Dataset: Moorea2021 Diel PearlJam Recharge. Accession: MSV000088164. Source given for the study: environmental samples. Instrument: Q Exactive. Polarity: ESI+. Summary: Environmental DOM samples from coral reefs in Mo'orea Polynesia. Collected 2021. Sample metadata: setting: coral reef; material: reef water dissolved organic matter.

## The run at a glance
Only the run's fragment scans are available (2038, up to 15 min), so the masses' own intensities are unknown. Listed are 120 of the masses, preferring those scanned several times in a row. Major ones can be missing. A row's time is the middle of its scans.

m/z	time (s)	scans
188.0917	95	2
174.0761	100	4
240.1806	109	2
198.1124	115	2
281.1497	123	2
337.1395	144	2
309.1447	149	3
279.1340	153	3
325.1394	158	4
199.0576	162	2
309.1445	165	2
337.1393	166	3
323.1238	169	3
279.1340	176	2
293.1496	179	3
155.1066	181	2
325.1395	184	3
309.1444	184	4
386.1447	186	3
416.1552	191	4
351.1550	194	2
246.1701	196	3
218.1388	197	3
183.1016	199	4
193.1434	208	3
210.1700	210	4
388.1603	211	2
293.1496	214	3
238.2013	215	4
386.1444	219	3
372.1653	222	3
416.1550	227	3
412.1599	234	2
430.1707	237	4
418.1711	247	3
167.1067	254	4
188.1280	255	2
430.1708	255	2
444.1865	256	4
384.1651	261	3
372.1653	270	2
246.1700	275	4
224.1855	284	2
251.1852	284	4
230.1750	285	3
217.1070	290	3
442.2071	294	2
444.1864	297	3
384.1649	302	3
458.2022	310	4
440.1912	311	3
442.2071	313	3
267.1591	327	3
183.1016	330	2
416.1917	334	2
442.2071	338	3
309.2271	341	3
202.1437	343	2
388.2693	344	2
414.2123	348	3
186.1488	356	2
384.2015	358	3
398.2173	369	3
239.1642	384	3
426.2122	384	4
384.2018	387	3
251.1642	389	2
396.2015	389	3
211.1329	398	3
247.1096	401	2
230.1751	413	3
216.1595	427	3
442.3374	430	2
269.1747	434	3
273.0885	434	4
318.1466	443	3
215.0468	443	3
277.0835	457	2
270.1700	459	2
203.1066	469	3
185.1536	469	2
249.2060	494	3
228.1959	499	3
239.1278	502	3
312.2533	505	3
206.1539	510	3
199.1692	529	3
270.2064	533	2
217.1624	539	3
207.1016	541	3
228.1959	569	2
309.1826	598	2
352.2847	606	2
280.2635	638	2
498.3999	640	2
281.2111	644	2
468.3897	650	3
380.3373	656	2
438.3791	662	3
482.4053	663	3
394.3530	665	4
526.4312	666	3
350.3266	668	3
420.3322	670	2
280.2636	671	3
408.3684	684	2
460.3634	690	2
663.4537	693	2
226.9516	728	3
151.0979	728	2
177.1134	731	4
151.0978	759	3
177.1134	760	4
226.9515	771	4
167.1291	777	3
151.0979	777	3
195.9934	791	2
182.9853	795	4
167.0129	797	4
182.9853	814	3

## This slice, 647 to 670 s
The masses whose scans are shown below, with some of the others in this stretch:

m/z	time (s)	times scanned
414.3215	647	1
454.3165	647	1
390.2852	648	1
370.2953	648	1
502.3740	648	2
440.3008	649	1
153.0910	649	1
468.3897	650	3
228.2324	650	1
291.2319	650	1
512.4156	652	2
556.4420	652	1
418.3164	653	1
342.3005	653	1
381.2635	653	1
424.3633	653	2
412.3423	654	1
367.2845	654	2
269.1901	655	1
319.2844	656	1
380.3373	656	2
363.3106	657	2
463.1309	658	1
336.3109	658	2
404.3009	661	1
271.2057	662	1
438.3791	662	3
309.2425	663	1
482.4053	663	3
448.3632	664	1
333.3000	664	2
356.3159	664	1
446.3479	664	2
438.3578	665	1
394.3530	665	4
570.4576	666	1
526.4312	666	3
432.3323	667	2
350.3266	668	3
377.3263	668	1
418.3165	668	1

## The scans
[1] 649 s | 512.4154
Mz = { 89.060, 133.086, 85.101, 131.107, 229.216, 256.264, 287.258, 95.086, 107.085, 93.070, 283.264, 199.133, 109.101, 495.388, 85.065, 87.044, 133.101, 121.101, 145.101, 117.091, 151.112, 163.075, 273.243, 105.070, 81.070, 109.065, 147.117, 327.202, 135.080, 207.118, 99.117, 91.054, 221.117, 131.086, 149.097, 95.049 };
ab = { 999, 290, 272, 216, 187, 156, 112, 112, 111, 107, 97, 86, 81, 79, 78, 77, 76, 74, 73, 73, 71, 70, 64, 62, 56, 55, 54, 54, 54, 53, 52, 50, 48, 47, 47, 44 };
C26H58NO8+; most likely C26H54O8 as [M+NH4]+. No structure assigned. This scan alone may not settle the call. (p = 0.85).
Ranked candidates for C26H54O8 [M+NH4]+:
Dodecylheptaglycol, CCCCCCCCCCCCOCCOCCOCCOCCOCCOCCOCCO: 0.18
something else: 0.82
Peaks:
m/z 327.202 C14H31O8+
m/z 273.243 C16H33O3+
m/z 256.264 C16H34NO+
m/z 229.216 C14H29O2+
m/z 221.117 C13H17O3+
m/z 199.133 C11H19O3+
m/z 163.075 C10H11O2+
m/z 151.112 C10H15O+
m/z 149.097 C10H13O+
m/z 147.117 C11H15+
m/z 145.101 C11H13+
m/z 135.080 C9H11O+
m/z 133.101 C10H13+
m/z 133.086 C6H13O3+
m/z 131.107 C7H15O2+
m/z 131.086 C10H11+
m/z 121.101 C9H13+
m/z 117.091 C6H13O2+
m/z 109.101 C8H13+
m/z 109.065 C7H9O+
m/z 107.085 C8H11+
m/z 105.070 C8H9+
m/z 99.117 C7H15+
m/z 95.086 C7H11+
m/z 95.049 C6H7O+
m/z 93.070 C7H9+
m/z 91.054 C7H7+
m/z 89.060 C4H9O2+
m/z 87.044 C4H7O2+
m/z 85.101 C6H13+
m/z 85.065 C5H9O+
m/z 81.070 C6H9+

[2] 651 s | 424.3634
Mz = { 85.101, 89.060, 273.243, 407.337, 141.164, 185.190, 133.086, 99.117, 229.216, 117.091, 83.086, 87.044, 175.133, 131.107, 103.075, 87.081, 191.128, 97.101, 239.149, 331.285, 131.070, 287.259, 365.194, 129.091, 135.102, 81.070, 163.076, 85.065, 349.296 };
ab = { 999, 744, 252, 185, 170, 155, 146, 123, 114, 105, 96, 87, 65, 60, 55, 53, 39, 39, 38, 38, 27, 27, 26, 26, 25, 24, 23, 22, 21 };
[M+NH4]+ of C22H46O6; probably Laureth-5, CCCCCCCCCCCCOCCOCCOCCOCCOCCO or a near isomer. (p = 0.71). Likely class: Organooxygen compounds.
Peaks:
m/z 407.337 C22H47O6+ (loss of NH3)
m/z 229.216 C14H29O2+
m/z 185.190 C12H25O+
m/z 175.133 C9H19O3+
m/z 141.164 C10H21+
m/z 131.107 C7H15O2+
m/z 117.091 C6H13O2+
m/z 103.075 C5H11O2+
m/z 99.117 C7H15+
m/z 87.081 C5H11O+
m/z 87.044 C4H7O2+
m/z 85.101 C6H13+
m/z 83.086 C6H11+

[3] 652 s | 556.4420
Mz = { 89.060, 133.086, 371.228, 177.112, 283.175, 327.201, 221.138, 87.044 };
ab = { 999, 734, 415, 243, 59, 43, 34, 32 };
[M+NH4]+ of C28H58O9; probably Octaethylene glycol monododecyl ether, CCCCCCCCCCCCOCCOCCOCCOCCOCCOCCOCCOCCO or a near isomer. (p = 0.74). Likely class: Organooxygen compounds.
Peaks:
m/z 371.228 C16H35O9+
m/z 327.201 C14H31O8+
m/z 283.175 C12H27O7+
m/z 177.112 C8H17O4+
m/z 133.086 C6H13O3+
m/z 89.060 C4H9O2+

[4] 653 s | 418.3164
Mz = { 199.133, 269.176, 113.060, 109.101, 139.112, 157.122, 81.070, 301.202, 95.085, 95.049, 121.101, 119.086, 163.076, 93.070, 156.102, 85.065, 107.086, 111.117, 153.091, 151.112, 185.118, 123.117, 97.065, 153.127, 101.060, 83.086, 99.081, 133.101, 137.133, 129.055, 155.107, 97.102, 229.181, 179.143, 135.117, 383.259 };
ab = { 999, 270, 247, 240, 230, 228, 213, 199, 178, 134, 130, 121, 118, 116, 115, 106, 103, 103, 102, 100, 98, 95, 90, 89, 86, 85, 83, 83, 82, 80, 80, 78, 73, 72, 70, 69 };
Tentative composition C22H44NO6+. (p = 0.56).
Peaks:
m/z 199.133 C11H19O3+
m/z 185.118 C10H17O3+
m/z 179.143 C12H19O+
m/z 163.076 C10H11O2+
m/z 157.122 C9H17O2+
m/z 156.102 C8H14NO2+
m/z 155.107 C9H15O2+
m/z 153.127 C10H17O+
m/z 153.091 C9H13O2+
m/z 151.112 C10H15O+
m/z 139.112 C9H15O+
m/z 137.133 C10H17+
m/z 135.117 C10H15+
m/z 133.101 C10H13+
m/z 129.055 C6H9O3+
m/z 123.117 C9H15+
m/z 121.101 C9H13+
m/z 119.086 C9H11+
m/z 113.060 C6H9O2+
m/z 111.117 C8H15+
m/z 109.101 C8H13+
m/z 107.086 C8H11+
m/z 101.060 C5H9O2+
m/z 99.081 C6H11O+
m/z 97.102 C7H13+
m/z 97.065 C6H9O+
m/z 95.085 C7H11+
m/z 95.049 C6H7O+
m/z 93.070 C7H9+
m/z 85.065 C5H9O+
m/z 83.086 C6H11+
m/z 81.070 C6H9+

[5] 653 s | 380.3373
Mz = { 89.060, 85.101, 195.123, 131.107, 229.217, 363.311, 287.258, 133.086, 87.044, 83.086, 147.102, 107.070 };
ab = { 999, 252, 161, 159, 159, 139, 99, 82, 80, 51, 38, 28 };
[M+NH4]+ of C20H42O5: 3,6,9,12-Tetraoxatetracosan-1-ol, CCCCCCCCCCCCOCCOCCOCCOCCO, or an isomer much like it. (p = 0.92). Likely class: Organooxygen compounds.
Ranked candidates for C20H42O5 [M+NH4]+:
3,6,9,12-Tetraoxatetracosan-1-ol, CCCCCCCCCCCCOCCOCCOCCOCCO: 0.33
CCCCCCCCCCOCCOCCOCC(C)OCC(C)O (in silico): 0.07
something else: 0.60
Peaks:
m/z 363.311 C20H43O5+ (loss of NH3)
m/z 287.258 C17H35O3+
m/z 195.123 C8H19O5+
m/z 131.107 C7H15O2+
m/z 87.044 C4H7O2+
m/z 85.101 C6H13+
m/z 83.086 C6H11+

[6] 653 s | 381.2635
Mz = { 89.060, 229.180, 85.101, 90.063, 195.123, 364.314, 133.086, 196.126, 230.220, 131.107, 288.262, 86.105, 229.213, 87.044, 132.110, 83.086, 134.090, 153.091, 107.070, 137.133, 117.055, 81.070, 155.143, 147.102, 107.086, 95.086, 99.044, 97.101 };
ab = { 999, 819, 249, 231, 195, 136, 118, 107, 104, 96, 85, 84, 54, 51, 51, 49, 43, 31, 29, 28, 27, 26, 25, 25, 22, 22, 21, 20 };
C22H37O5+; most likely C22H36O5 as [M+H]+. No structure assigned. This scan alone may not settle the call. (p = 0.76).
Peaks:
m/z 229.180 C13H25O3+
m/z 195.123 C8H19O5+
m/z 131.107 C7H15O2+
m/z 87.044 C4H7O2+
m/z 85.101 C6H13+
m/z 83.086 C6H11+

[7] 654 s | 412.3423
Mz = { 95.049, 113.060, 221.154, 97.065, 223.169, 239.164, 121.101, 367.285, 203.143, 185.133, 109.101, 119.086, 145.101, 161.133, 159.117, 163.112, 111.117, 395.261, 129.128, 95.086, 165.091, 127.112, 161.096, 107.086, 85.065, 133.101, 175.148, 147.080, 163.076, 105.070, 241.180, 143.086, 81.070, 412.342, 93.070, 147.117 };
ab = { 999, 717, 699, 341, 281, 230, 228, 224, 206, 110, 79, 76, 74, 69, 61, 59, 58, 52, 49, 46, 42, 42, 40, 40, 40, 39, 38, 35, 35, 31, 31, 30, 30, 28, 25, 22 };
Ion formula C24H46NO4+; adduct and structure open. (p = 0.92).
Peaks:
m/z 412.342 C24H46NO4+ precursor
m/z 367.285 C22H39O4+ (loss of C2H7N)
m/z 239.164 C14H23O3+
m/z 223.169 C14H23O2+
m/z 221.154 C14H21O2+
m/z 203.143 C14H19O+
m/z 185.133 C14H17+
m/z 165.091 C10H13O2+
m/z 163.112 C11H15O+
m/z 161.133 C12H17+
m/z 161.096 C11H13O+
m/z 159.117 C12H15+
m/z 145.101 C11H13+
m/z 129.128 C8H17O+
m/z 127.112 C8H15O+
m/z 121.101 C9H13+
m/z 119.086 C9H11+
m/z 113.060 C6H9O2+
m/z 111.117 C8H15+
m/z 109.101 C8H13+
m/z 97.065 C6H9O+
m/z 95.086 C7H11+
m/z 95.049 C6H7O+

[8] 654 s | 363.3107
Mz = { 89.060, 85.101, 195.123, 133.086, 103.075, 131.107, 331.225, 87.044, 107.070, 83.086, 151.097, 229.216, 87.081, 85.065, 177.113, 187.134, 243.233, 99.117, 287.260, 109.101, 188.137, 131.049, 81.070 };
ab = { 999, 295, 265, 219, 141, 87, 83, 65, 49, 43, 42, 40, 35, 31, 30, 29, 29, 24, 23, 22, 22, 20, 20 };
Elutes with scan 5, and together they fit one molecule, C20H42O5, as [M+NH4]+ there and [M+H]+ here. [M+H]+ of C20H42O5; a weak lead is 3,6,9,12-Tetraoxatetracosan-1-ol, CCCCCCCCCCCCOCCOCCOCCOCCO or something close to it. (p = 0.56). Likely class: Organooxygen compounds.
Ranked candidates for C20H42O5 [M+H]+:
3,6,9,12-Tetraoxatetracosan-1-ol, CCCCCCCCCCCCOCCOCCOCCOCCO: 0.29
2-[2-[2-[2-(3-methylundecoxy)ethoxy]ethoxy]ethoxy]ethanol, CCCCCCCCC(C)CCOCCOCCOCCOCCO: 0.03
something else: 0.68
Peaks:
m/z 229.216 C14H29O2+
m/z 195.123 C8H19O5+
m/z 151.097 C6H15O4+
m/z 131.107 C7H15O2+
m/z 107.070 C4H11O3+
m/z 103.075 C5H11O2+
m/z 87.044 C4H7O2+
m/z 85.101 C6H13+
m/z 83.086 C6H11+

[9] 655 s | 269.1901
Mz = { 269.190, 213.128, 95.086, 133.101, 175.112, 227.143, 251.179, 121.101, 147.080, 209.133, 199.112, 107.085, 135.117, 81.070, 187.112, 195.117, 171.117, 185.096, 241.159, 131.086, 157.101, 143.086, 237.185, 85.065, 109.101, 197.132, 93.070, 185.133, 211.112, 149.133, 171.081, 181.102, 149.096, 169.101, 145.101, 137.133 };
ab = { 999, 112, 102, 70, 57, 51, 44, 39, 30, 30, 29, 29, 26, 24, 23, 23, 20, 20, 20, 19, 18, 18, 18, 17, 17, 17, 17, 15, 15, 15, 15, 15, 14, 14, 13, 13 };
Ion formula C19H25O+; adduct and structure open. (p = 1.00).
Peaks:
m/z 269.190 C19H25O+ precursor
m/z 251.179 C19H23+ (loss of H2O)
m/z 241.159 C17H21O+ (loss of C2H4)
m/z 227.143 C16H19O+ (loss of C3H6)
m/z 213.128 C15H17O+ (loss of C4H8)
m/z 211.112 C15H15O+ (loss of C4H10)
m/z 209.133 C16H17+ (loss of C3H8O)
m/z 199.112 C14H15O+ (loss of C5H10)
m/z 197.132 C15H17+ (loss of C4H8O)
m/z 195.117 C15H15+ (loss of C4H10O)
m/z 187.112 C13H15O+ (loss of C6H10)
m/z 185.133 C14H17+ (loss of C5H8O)
m/z 185.096 C13H13O+ (loss of C6H12)
m/z 181.102 C14H13+ (loss of C5H12O)
m/z 175.112 C12H15O+ (loss of C7H10)
m/z 171.117 C13H15+ (loss of C6H10O)
m/z 171.081 C12H11O+ (loss of C7H14)
m/z 169.101 C13H13+
m/z 157.101 C12H13+
m/z 149.133 C11H17+
m/z 149.096 C10H13O+
m/z 147.080 C10H11O+
m/z 145.101 C11H13+
m/z 143.086 C11H11+
m/z 137.133 C10H17+
m/z 135.117 C10H15+
m/z 133.101 C10H13+
m/z 131.086 C10H11+
m/z 121.101 C9H13+
m/z 109.101 C8H13+
m/z 107.085 C8H11+
m/z 95.086 C7H11+
m/z 93.070 C7H9+
m/z 85.065 C5H9O+
m/z 81.070 C6H9+

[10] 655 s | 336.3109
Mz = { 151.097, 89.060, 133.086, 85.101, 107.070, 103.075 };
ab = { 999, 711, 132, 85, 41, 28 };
[M+NH4]+ of C18H38O4; probably Triethylene Glycol Monododecyl Ether, CCCCCCCCCCCCOCCOCCOCCO or a near isomer. (p = 0.72). Likely class: Organooxygen compounds.
Peaks:
m/z 151.097 C6H15O4+
m/z 107.070 C4H11O3+
m/z 85.101 C6H13+

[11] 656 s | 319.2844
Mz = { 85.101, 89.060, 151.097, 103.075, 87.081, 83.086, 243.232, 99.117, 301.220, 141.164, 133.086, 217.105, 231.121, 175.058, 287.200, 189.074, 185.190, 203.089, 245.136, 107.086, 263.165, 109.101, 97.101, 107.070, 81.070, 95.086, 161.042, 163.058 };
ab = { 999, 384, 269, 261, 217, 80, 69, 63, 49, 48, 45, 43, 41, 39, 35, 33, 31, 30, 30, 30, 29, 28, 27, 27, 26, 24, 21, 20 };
Comes out with scan 10, and the two masses fit one molecule, C18H38O4, as [M+NH4]+ there and [M+H]+ here. [M+H]+ of C18H38O4; a weak lead is Triethylene Glycol Monododecyl Ether, CCCCCCCCCCCCOCCOCCOCCO or something close to it. (p = 0.56).
Peaks:
m/z 243.232 C15H31O2+ (loss of C3H8O2)
m/z 151.097 C6H15O4+
m/z 141.164 C10H21+
m/z 103.075 C5H11O2+
m/z 99.117 C7H15+
m/z 87.081 C5H11O+
m/z 85.101 C6H13+
m/z 83.086 C6H11+

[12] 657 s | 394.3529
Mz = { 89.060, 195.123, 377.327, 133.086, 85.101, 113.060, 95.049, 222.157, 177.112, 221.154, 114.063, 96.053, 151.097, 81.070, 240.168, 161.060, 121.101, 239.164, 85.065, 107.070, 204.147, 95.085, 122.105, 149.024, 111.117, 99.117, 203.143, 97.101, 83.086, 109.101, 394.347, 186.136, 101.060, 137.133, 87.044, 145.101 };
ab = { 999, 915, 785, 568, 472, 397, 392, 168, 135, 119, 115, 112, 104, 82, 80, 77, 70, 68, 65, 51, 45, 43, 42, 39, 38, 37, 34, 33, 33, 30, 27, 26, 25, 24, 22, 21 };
C21H48NO5+; most likely C21H44O5 as [M+NH4]+. No structure assigned. (p = 0.91). Likely class: Organooxygen compounds. This scan alone may not settle the call.
Ranked candidates for C21H44O5 [M+NH4]+:
2-[2-[2-(2-tridecoxyethoxy)ethoxy]ethoxy]ethanol, CCCCCCCCCCCCCOCCOCCOCCOCCO: 0.19
something else: 0.81
Peaks:
m/z 377.327 C21H45O5+ (loss of NH3)
m/z 195.123 C8H19O5+
m/z 151.097 C6H15O4+
m/z 121.101 C9H13+
m/z 113.060 C6H9O2+
m/z 107.070 C4H11O3+
m/z 95.085 C7H11+
m/z 95.049 C6H7O+
m/z 85.101 C6H13+
m/z 85.065 C5H9O+
m/z 81.070 C6H9+

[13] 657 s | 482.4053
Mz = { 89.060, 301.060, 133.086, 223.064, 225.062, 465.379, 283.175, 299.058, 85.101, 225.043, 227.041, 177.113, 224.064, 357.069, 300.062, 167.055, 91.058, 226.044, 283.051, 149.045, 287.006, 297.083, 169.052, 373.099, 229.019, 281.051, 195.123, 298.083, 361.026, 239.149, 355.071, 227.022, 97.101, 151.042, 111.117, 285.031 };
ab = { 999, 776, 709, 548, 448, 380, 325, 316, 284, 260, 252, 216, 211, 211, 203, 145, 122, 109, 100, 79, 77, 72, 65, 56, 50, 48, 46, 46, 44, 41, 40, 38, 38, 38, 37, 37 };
C25H56NO7+; most likely C25H52O7 as [M+NH4]+. No structure assigned.

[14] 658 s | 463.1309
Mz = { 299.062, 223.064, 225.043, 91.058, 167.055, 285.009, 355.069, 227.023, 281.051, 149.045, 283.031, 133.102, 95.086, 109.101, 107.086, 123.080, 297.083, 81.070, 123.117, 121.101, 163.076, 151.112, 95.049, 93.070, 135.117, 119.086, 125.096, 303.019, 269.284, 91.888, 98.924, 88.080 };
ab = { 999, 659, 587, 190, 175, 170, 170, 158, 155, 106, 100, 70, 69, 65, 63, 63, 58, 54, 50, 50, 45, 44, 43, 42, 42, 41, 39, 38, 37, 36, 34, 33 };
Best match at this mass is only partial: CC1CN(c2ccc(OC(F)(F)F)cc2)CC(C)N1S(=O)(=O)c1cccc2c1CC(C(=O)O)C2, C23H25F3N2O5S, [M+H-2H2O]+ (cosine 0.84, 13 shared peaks). Small ions: 133.102 C10H13+, 123.117 C9H15+, 109.101 C8H13+, 107.086 C8H11+, 95.086 C7H11+, 81.070 C6H9+.

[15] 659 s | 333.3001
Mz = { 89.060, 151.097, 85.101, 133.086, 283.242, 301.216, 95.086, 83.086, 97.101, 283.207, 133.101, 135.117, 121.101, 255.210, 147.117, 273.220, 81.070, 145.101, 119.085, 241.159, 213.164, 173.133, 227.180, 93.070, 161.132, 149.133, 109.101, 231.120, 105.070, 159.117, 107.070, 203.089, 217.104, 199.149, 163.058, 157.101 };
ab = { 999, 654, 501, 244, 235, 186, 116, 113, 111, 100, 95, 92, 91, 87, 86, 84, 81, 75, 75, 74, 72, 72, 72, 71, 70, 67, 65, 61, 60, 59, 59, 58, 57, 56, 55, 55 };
[M+H]+ of C19H40O4; a weak lead is 2-[2-(2-tridecoxyethoxy)ethoxy]ethanol, CCCCCCCCCCCCCOCCOCCOCCO or something close to it. (p = 0.51). Likely class: Organooxygen compounds.
Ranked candidates for C19H40O4 [M+H]+:
2-[2-(2-tridecoxyethoxy)ethoxy]ethanol, CCCCCCCCCCCCCOCCOCCOCCO: 0.18
something else: 0.82
Peaks:
m/z 161.132 C12H17+
m/z 151.097 C6H15O4+
m/z 149.133 C11H17+
m/z 147.117 C11H15+
m/z 135.117 C10H15+
m/z 133.101 C10H13+
m/z 121.101 C9H13+
m/z 119.085 C9H11+
m/z 109.101 C8H13+
m/z 107.070 C4H11O3+
m/z 105.070 C8H9+
m/z 97.101 C7H13+
m/z 95.086 C7H11+
m/z 93.070 C7H9+
m/z 85.101 C6H13+
m/z 83.086 C6H11+
m/z 81.070 C6H9+

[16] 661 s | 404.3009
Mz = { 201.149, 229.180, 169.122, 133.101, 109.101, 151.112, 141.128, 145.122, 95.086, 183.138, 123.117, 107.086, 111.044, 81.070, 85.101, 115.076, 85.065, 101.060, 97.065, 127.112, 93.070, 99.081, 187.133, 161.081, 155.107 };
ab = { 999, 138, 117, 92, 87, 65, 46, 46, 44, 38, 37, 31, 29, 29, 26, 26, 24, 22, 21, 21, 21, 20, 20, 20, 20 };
C21H42NO6+; most likely C21H38O6 as [M+NH4]+. No structure assigned. (p = 0.95).
Peaks:
m/z 229.180 C13H25O3+
m/z 201.149 C11H21O3+
m/z 169.122 C10H17O2+
m/z 151.112 C10H15O+
m/z 145.122 C8H17O2+
m/z 141.128 C9H17O+
m/z 133.101 C10H13+
m/z 109.101 C8H13+
m/z 95.086 C7H11+

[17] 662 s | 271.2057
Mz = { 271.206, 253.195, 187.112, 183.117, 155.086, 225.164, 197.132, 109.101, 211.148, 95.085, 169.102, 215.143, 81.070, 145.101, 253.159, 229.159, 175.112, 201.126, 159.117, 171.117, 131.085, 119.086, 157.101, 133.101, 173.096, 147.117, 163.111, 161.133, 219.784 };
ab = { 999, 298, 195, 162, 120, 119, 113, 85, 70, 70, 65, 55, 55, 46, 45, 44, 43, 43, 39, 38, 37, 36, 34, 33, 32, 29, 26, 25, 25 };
Ion formula C19H27O+; adduct and structure open. (p = 1.00).
Peaks:
m/z 271.206 C19H27O+ precursor
m/z 253.195 C19H25+ (loss of H2O)
m/z 229.159 C16H21O+ (loss of C3H6)
m/z 225.164 C17H21+ (loss of C2H6O)
m/z 215.143 C15H19O+ (loss of C4H8)
m/z 211.148 C16H19+ (loss of C3H8O)
m/z 197.132 C15H17+ (loss of C4H10O)
m/z 187.112 C13H15O+ (loss of C6H12)
m/z 183.117 C14H15+ (loss of C5H12O)
m/z 175.112 C12H15O+ (loss of C7H12)
m/z 173.096 C12H13O+ (loss of C7H14)
m/z 171.117 C13H15+
m/z 169.102 C13H13+
m/z 161.133 C12H17+
m/z 159.117 C12H15+
m/z 157.101 C12H13+
m/z 155.086 C12H11+
m/z 147.117 C11H15+
m/z 145.101 C11H13+
m/z 133.101 C10H13+
m/z 131.085 C10H11+
m/z 119.086 C9H11+
m/z 109.101 C8H13+
m/z 95.085 C7H11+
m/z 81.070 C6H9+

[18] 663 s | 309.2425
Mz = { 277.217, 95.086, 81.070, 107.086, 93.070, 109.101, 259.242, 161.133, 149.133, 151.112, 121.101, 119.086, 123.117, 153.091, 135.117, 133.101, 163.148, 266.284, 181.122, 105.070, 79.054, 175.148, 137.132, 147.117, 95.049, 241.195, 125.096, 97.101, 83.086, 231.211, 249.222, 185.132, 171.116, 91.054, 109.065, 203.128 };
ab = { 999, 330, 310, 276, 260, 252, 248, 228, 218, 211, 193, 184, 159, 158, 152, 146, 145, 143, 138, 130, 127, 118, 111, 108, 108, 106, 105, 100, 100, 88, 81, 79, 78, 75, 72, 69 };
Ion formula C19H33O3+; adduct and structure open. (p = 1.00). Likely class: Fatty Acyls.
Peaks:
m/z 277.217 C18H29O2+ (loss of CH4O)
m/z 249.222 C17H29O+ (loss of C2H4O2)
m/z 241.195 C18H25+
m/z 231.211 C17H27+ (loss of C2H6O3)
m/z 181.122 C11H17O2+
m/z 175.148 C13H19+
m/z 163.148 C12H19+
m/z 161.133 C12H17+
m/z 153.091 C9H13O2+
m/z 151.112 C10H15O+
m/z 149.133 C11H17+
m/z 147.117 C11H15+
m/z 137.132 C10H17+
m/z 135.117 C10H15+
m/z 133.101 C10H13+
m/z 125.096 C8H13O+
m/z 123.117 C9H15+
m/z 121.101 C9H13+
m/z 119.086 C9H11+
m/z 109.101 C8H13+
m/z 109.065 C7H9O+
m/z 107.086 C8H11+
m/z 105.070 C8H9+
m/z 97.101 C7H13+
m/z 95.086 C7H11+
m/z 95.049 C6H7O+
m/z 93.070 C7H9+
m/z 91.054 C7H7+
m/z 83.086 C6H11+
m/z 81.070 C6H9+
m/z 79.054 C6H7+

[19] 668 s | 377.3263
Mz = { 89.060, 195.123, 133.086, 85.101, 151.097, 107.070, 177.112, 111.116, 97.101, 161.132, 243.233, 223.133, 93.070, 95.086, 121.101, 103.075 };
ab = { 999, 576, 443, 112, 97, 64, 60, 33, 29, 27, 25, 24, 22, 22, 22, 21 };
Comes out with scan 12, and the two masses fit one molecule, C21H44O5, as [M+NH4]+ there and [M+H]+ here. [M+H]+ of C21H44O5; a weak lead is 2-[2-[2-(2-tridecoxyethoxy)ethoxy]ethoxy]ethanol, CCCCCCCCCCCCCOCCOCCOCCOCCO or something close to it. (p = 0.62). Likely class: Organooxygen compounds.
Peaks:
m/z 195.123 C8H19O5+
m/z 151.097 C6H15O4+
m/z 107.070 C4H11O3+
m/z 85.101 C6H13+

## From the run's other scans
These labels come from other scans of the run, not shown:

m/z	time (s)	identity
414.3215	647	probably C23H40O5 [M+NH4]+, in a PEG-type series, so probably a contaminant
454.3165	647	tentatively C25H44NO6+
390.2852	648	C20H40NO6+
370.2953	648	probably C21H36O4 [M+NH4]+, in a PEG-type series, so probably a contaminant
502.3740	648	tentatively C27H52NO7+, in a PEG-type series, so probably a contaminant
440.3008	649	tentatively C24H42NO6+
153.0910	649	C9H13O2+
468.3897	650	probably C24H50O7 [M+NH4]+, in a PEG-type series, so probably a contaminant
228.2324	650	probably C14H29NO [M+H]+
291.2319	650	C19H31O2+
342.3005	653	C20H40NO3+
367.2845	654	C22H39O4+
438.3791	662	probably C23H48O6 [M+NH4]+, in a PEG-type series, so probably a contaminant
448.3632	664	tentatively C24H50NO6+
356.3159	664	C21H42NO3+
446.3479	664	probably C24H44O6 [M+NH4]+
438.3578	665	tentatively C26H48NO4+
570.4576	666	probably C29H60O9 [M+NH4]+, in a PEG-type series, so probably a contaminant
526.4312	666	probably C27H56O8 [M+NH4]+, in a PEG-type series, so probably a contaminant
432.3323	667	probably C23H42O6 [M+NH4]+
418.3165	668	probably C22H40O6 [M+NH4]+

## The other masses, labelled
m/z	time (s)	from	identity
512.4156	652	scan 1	probably C26H54O8 [M+NH4]+, in a PEG-type series, so probably a contaminant
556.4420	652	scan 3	likely Octaethylene glycol monododecyl ether or an isomer, C28H58O9 [M+NH4]+, usually a lab contaminant
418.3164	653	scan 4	tentatively C22H44NO6+
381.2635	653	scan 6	probably C22H36O5 [M+H]+
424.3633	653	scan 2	likely Laureth-5 or an isomer, C22H46O6 [M+NH4]+, usually a lab contaminant
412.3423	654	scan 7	C24H46NO4+
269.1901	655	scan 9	C19H25O+
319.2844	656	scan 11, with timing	probably [M+H]+ of the molecule that gives 336.3109 (likely Triethylene Glycol Monododecyl Ether or an isomer), usually a lab contaminant
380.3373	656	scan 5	3,6,9,12-Tetraoxatetracosan-1-ol or an isomer, C20H42O5 [M+NH4]+, usually a lab contaminant
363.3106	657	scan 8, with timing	probably [M+H]+ of the molecule that gives 380.3373 (3,6,9,12-Tetraoxatetracosan-1-ol or an isomer), usually a lab contaminant
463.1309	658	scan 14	not assigned
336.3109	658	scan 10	likely Triethylene Glycol Monododecyl Ether or an isomer, C18H38O4 [M+NH4]+, usually a lab contaminant
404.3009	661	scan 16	probably C21H38O6 [M+NH4]+
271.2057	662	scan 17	C19H27O+
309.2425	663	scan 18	C19H33O3+
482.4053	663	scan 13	probably C25H52O7 [M+NH4]+, in a PEG-type series, so probably a contaminant
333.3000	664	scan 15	tentatively 2-[2-(2-tridecoxyethoxy)ethoxy]ethanol or an isomer, C19H40O4 [M+H]+, usually a lab contaminant
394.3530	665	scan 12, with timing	probably [M+NH4]+ of the molecule that gives 377.3263 (C21H44O5), usually a lab contaminant
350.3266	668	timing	probably [M+NH4]+ of the molecule that gives 333.3000 (tentatively 2-[2-(2-tridecoxyethoxy)ethoxy]ethanol or an isomer), usually a lab contaminant
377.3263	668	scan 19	tentatively 2-[2-[2-(2-tridecoxyethoxy)ethoxy]ethoxy]ethanol or an isomer, C21H44O5 [M+H]+, usually a lab contaminant

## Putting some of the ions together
- At 656 s, 2 masses probably come from one molecule, 3,6,9,12-Tetraoxatetracosan-1-ol or an isomer (C20H42O5), usually a lab contaminant: 380.3373 [M+NH4]+ and 363.3106 [M+H]+.
- At 658 s, 2 masses probably come from one molecule, likely Triethylene Glycol Monododecyl Ether or an isomer (C18H38O4), usually a lab contaminant: 336.3109 [M+NH4]+ and 319.2844 [M+H]+.
- At 664 s, 2 masses probably come from one molecule, tentatively 2-[2-(2-tridecoxyethoxy)ethoxy]ethanol or an isomer (C19H40O4), usually a lab contaminant: 333.3000 [M+H]+ and 350.3266 [M+NH4]+.
- At 668 s, 2 masses probably come from one molecule, tentatively 2-[2-[2-(2-tridecoxyethoxy)ethoxy]ethoxy]ethanol or an isomer (C21H44O5), usually a lab contaminant: 377.3263 [M+H]+ and 394.3530 [M+NH4]+.